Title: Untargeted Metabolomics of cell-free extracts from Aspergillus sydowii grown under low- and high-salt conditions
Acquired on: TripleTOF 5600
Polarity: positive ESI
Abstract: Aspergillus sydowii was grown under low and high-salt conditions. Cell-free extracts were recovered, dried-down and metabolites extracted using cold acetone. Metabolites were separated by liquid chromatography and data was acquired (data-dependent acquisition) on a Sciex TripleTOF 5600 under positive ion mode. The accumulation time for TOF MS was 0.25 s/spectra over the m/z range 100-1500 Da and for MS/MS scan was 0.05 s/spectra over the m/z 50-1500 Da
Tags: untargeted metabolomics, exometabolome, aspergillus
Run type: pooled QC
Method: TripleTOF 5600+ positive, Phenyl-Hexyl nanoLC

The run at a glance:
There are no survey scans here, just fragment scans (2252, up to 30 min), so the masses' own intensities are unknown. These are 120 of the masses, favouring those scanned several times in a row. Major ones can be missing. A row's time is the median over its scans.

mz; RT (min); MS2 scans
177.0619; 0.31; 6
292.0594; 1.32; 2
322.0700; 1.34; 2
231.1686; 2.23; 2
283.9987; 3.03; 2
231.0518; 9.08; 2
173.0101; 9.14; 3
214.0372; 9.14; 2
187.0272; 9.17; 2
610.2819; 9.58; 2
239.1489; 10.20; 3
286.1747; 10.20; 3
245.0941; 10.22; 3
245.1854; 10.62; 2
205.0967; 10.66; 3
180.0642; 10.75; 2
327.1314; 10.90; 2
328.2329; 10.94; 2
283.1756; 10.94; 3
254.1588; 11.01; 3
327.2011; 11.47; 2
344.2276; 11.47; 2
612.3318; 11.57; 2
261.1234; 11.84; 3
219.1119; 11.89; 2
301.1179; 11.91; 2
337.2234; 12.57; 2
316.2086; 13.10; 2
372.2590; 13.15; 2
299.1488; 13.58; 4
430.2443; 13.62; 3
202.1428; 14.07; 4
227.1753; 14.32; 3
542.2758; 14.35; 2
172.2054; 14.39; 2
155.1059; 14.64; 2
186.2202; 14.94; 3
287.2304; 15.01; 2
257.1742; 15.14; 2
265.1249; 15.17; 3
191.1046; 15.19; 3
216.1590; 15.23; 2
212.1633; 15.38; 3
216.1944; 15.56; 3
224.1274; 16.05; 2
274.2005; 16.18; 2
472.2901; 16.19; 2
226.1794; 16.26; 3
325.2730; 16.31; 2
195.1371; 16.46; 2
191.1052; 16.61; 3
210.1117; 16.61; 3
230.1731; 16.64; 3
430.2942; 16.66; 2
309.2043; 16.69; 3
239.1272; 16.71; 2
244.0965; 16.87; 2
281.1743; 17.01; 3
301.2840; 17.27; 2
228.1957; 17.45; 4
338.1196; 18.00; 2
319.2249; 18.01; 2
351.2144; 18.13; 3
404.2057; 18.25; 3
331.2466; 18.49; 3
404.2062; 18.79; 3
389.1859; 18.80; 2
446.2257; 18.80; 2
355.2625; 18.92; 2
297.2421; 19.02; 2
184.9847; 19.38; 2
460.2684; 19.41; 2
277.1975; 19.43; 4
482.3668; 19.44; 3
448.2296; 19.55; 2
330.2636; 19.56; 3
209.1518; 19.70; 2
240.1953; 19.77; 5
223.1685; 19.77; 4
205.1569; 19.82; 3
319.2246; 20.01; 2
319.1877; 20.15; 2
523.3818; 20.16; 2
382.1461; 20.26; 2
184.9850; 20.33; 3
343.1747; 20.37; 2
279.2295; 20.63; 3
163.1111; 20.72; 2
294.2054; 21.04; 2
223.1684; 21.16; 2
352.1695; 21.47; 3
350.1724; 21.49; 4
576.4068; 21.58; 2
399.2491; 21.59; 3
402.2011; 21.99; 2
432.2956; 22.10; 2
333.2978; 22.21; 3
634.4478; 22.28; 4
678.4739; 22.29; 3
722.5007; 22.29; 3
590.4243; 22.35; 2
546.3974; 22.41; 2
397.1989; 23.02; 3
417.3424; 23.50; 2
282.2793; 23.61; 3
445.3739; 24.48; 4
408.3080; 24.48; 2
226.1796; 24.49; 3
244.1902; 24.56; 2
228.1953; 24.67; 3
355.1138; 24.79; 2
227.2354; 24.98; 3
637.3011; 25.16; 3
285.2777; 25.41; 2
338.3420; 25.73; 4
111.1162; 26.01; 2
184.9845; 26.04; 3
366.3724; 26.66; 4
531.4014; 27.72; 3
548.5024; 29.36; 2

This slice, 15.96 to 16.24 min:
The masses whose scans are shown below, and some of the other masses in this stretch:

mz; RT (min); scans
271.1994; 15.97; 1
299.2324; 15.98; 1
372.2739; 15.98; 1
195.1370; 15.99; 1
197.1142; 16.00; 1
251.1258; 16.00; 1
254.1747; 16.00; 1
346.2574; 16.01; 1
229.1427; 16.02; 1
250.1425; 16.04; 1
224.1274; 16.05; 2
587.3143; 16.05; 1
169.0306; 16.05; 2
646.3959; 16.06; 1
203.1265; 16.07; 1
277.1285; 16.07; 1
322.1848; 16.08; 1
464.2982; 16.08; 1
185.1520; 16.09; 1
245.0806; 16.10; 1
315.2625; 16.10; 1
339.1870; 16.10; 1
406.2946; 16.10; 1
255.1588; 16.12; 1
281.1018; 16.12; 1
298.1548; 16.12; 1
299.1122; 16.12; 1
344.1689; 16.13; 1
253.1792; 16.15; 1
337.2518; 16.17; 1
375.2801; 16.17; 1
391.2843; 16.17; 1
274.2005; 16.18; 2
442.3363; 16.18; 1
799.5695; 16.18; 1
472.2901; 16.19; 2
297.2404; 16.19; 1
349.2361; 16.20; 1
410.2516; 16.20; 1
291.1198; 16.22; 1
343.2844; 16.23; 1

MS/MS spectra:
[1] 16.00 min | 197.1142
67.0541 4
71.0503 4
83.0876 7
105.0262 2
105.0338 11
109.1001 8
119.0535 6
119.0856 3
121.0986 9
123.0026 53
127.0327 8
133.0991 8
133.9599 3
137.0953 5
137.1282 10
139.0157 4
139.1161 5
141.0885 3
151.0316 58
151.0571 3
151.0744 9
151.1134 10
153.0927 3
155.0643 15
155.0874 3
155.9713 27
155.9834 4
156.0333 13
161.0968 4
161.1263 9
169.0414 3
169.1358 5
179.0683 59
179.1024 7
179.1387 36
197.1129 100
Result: Losses from the precursor: CH2O2 + H2O to 133.0991. Fragments with one fitting formula: 71.0503 C4H7O+. No formula scored well. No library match.

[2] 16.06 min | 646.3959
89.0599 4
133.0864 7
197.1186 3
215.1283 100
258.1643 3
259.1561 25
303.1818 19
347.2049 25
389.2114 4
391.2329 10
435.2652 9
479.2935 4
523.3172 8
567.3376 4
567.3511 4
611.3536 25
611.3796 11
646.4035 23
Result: Composition C29H60NO14+; not identified further. Estimated probability 0.99.
Peaks: m/z 646.4035 C29H60NO14+ (precursor); m/z 567.3376 C27H51O12+; m/z 347.2049 C17H31O7+; m/z 303.1818 C15H27O6+; m/z 215.1283 C11H19O4+; m/z 133.0864 C6H13O3+

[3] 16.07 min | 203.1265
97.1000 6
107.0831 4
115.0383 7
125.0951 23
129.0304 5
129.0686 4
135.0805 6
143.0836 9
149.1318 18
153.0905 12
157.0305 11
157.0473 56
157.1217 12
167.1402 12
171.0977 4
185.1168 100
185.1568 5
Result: C10H19O4+; most likely C10H18O4 as [M+H]+. No structure assigned. Estimated probability 0.96.
Possible structures for C10H18O4 [M+H]+ (probability): COC(=O)CCCCCCCC(=O)O 34%; Sebacic acid, O=C(O)CCCCCCCCC(=O)O 6%; not listed 60%
Peaks: m/z 185.1168 C10H17O3+ (loss of H2O); m/z 157.1217 C9H17O2+ (loss of CH2O2); m/z 153.0905 C9H13O2+; m/z 135.0805 C9H11O+; m/z 125.0951 C8H13O+ (loss of C2H6O3); m/z 115.0383 C5H7O3+ (loss of C5H12O); m/z 97.1000 C7H13+

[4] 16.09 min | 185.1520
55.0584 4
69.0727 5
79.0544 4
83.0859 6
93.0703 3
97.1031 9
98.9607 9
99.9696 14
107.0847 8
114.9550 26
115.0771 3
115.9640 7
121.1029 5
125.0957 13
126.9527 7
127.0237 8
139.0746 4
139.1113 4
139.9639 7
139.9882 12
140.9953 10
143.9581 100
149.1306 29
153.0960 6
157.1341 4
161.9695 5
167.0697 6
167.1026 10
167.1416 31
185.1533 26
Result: Composition C11H21O2+; not identified further. A better scan would help confirm this.

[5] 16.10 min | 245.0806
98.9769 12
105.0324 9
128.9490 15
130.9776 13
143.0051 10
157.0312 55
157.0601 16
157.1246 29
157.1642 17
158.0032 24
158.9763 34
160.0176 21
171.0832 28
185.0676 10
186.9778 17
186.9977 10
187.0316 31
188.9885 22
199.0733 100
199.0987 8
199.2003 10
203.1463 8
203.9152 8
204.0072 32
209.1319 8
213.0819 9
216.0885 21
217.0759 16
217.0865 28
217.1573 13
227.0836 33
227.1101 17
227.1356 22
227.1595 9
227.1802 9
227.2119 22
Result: Tentative composition C14H13O4+.

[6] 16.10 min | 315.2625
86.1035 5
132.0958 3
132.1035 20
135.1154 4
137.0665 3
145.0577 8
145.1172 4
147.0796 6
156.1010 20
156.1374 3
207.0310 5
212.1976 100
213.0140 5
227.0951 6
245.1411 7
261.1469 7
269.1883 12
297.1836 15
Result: Tentative composition C17H35N2O3+. A better scan would help confirm this.

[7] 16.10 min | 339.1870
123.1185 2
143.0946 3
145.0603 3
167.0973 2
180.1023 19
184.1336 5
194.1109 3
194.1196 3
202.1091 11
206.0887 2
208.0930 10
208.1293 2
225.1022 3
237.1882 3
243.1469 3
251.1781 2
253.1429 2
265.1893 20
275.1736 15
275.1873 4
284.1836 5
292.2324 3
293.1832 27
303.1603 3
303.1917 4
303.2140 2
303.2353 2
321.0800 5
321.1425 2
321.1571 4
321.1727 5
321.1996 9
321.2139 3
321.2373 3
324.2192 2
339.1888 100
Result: Losses from the precursor: CH2O2 to 293.1832, CH2O2 + H2O to 275.1736, C2H2O3 to 265.1893. Fragments with one fitting formula: 145.0603 C5H9N2O3+. Ranked ion formulas (unconfirmed): C12H27N4O7+, score 0.12; C15H28N2NaO5+, score 0.11. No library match.

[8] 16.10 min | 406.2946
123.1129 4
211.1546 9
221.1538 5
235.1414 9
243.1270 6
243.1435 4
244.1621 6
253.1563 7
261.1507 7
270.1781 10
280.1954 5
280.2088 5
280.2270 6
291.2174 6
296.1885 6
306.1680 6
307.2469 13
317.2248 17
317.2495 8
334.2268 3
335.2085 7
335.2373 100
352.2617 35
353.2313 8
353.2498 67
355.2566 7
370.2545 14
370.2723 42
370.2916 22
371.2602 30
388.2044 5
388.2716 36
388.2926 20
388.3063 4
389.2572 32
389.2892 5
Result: Losses from the precursor: H2O + NH3 to 371.2602, 2 H2O to 370.2723, 3 H2O to 352.2617. Ranked ion formulas (unconfirmed): C24H40NO4+, score 0.67. Assuming C24H40NO4+: fragments: 371.2602 C24H35O3+, 370.2723 C24H36NO2+, 353.2498 C24H33O2+, 352.2617 C24H34NO+, 335.2373 C24H31O+, 317.2495 C21H33O2+, 317.2248 C24H29+, 306.1680 C17H24NO4+, 280.2270 C17H30NO2+, 261.1507 C16H21O3+, 221.1538 C14H21O2+. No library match.

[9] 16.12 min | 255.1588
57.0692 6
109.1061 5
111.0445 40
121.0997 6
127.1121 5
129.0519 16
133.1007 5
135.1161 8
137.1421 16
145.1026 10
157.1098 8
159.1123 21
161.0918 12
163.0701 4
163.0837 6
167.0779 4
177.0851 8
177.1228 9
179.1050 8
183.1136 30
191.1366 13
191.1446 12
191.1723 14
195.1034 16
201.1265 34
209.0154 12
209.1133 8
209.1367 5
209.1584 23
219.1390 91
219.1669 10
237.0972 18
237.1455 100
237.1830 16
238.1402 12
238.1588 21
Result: C14H23O4+; most likely C14H22O4 as [M+H]+. No structure assigned.

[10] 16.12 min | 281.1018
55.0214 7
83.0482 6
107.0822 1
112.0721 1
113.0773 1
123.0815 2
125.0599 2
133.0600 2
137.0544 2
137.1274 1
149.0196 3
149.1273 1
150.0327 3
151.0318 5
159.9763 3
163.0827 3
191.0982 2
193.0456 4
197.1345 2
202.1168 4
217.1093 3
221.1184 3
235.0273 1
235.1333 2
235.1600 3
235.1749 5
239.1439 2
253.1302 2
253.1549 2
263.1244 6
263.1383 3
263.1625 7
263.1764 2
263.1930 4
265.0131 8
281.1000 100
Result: Composition C14H17O6+; not identified further. This ion alone may not settle the call.

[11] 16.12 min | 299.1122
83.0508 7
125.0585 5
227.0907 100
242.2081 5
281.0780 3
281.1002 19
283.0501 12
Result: [M+H]+ of C14H18O7; best candidate, uncertain: pentaerythritol triacetate, C=CC(=O)OCC(CO)(COC(=O)C=C)COC(=O)C=C. Estimated probability 0.54.
Possible structures for C14H18O7 [M+H]+ (probability): pentaerythritol triacetate, C=CC(=O)OCC(CO)(COC(=O)C=C)COC(=O)C=C 54%; C=CC(=O)OCC(CCO)(COC(=O)C=C)OC(=O)C=C 7%; C=CC(=O)OCC(CO)C(COC(=O)C=C)OC(=O)C=C 7%; [5-hydroxy-2,3-di(prop-2-enoyloxy)pentyl] prop-2-enoate, C=CC(=O)OCC(OC(=O)C=C)C(CCO)OC(=O)C=C 5%; not listed 27%
Peaks: m/z 281.1002 C14H17O6+ (loss of H2O); m/z 227.0907 C11H15O5+ (loss of C3H4O2); m/z 125.0585 C7H9O2+

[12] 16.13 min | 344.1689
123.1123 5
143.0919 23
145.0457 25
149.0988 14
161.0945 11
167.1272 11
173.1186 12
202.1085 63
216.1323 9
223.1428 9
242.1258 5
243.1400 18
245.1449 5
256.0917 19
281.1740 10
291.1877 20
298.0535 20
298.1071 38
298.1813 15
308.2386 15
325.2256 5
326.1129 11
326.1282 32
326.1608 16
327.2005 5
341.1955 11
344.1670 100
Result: Losses from the precursor: H2O to 326.1608. Fragments with one fitting formula: 143.0919 C5H11N4O+. No formula scored well. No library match.

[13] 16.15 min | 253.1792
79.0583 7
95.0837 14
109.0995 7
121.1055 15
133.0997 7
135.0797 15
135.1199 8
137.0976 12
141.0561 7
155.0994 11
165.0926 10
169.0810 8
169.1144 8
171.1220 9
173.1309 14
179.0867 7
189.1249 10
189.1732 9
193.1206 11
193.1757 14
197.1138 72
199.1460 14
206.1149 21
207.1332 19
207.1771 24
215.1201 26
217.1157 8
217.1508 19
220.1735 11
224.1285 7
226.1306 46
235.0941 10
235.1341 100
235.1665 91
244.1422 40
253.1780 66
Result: Composition C15H25O3+; not identified further.

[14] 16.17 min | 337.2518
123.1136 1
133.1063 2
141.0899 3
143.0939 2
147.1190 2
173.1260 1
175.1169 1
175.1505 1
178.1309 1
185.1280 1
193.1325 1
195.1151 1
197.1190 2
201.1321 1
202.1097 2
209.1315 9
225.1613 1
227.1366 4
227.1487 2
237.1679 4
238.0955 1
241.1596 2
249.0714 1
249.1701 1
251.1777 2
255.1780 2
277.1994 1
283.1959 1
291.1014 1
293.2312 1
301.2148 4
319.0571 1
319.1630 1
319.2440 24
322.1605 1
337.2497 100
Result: Tentative composition C24H33O+. Estimated probability 0.63.
Peaks: m/z 337.2497 C24H33O+ (precursor); m/z 319.2440 C24H31+ (loss of H2O); m/z 251.1777 C19H23+ (loss of C5H10O); m/z 241.1596 C17H21O+ (loss of C7H12); m/z 209.1315 C16H17+; m/z 195.1151 C15H15+

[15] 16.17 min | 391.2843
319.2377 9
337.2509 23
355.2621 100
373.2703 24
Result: Likely cholic acid, CC(CCC(=O)O)C1CCC2C3C(O)CC4CC(O)CCC4(C)C3CC(O)C12C or a close isomer (C24H40O5, [M+H-H2O]+). Estimated probability 0.76. Likely class: Steroids and steroid derivatives.
Peaks: m/z 355.2621 C24H35O2+ (loss of 2 H2O); m/z 337.2509 C24H33O+ (loss of 3 H2O)

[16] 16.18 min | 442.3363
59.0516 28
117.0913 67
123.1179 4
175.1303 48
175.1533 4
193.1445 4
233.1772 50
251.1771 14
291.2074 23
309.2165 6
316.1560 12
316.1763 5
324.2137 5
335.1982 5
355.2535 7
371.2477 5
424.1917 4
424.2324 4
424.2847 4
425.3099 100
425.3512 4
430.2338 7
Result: Composition C21H48NO8+; not identified further. Estimated probability 0.97. Likely class: Organooxygen compounds. A better scan would help confirm this.
Peaks: m/z 425.3099 C21H45O8+ (loss of NH3); m/z 123.1179 C9H15+; m/z 117.0913 C6H13O2+

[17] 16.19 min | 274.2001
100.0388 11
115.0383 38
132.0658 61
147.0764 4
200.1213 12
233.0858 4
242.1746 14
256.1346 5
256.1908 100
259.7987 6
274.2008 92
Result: Tentative composition C14H28NO4+. Estimated probability 0.54.
Peaks: m/z 274.2008 C14H28NO4+ (precursor); m/z 256.1908 C14H26NO3+ (loss of H2O); m/z 242.1746 C13H24NO3+ (loss of CH4O); m/z 132.0658 C5H10NO3+; m/z 115.0383 C5H7O3+; m/z 100.0388 C4H6NO2+

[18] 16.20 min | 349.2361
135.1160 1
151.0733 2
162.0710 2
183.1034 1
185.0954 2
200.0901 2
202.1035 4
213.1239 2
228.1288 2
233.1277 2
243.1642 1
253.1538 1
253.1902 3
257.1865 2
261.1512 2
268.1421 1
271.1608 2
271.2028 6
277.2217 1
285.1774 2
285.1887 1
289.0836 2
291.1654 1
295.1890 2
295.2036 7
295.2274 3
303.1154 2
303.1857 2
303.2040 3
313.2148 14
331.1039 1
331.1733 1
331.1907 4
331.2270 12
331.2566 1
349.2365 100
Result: C21H33O4+; most likely C21H32O4 as [M+H]+. No structure assigned.

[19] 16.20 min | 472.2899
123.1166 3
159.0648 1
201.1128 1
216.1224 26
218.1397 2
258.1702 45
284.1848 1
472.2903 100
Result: Ranked ion formulas (unconfirmed): C24H42NO8+, score 0.60. Assuming C24H42NO8+: fragment formulas: 258.1702 C13H24NO4+, 216.1224 C10H18NO4+, 123.1166 C9H15+. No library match.

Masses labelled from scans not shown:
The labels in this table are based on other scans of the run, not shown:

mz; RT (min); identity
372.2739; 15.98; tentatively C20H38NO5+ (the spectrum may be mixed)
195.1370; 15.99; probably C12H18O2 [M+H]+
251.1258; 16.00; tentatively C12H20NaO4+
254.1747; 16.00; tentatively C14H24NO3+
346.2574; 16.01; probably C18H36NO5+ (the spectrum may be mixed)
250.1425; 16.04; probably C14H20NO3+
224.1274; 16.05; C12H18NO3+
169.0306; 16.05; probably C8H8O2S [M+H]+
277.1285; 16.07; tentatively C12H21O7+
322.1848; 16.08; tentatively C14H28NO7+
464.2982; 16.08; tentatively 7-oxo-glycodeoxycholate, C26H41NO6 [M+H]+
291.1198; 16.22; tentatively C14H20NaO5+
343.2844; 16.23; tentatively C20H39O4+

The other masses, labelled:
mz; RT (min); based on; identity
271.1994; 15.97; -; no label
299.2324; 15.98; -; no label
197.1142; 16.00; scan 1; no label
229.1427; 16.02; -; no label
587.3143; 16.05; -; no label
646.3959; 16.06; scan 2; C29H60NO14+
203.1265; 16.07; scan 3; probably C10H18O4 [M+H]+
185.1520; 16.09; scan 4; probably C11H21O2+
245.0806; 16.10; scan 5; tentatively C14H13O4+
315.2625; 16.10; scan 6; tentatively C17H35N2O3+
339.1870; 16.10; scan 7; no label
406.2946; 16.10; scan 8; no label
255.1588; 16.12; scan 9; probably C14H22O4 [M+H]+
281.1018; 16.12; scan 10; probably C14H17O6+
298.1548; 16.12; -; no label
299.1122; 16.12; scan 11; tentatively pentaerythritol triacetate, C14H18O7 [M+H]+, usually a lab contaminant
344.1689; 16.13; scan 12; no label
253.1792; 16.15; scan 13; probably C15H25O3+
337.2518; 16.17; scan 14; tentatively C24H33O+
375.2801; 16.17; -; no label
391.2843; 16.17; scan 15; likely cholic acid or an isomer, C24H40O5 [M+H-H2O]+
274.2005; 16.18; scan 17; tentatively C14H28NO4+
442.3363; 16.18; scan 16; probably C21H48NO8+
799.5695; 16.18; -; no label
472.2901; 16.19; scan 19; no label
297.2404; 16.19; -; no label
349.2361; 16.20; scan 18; probably C21H32O4 [M+H]+
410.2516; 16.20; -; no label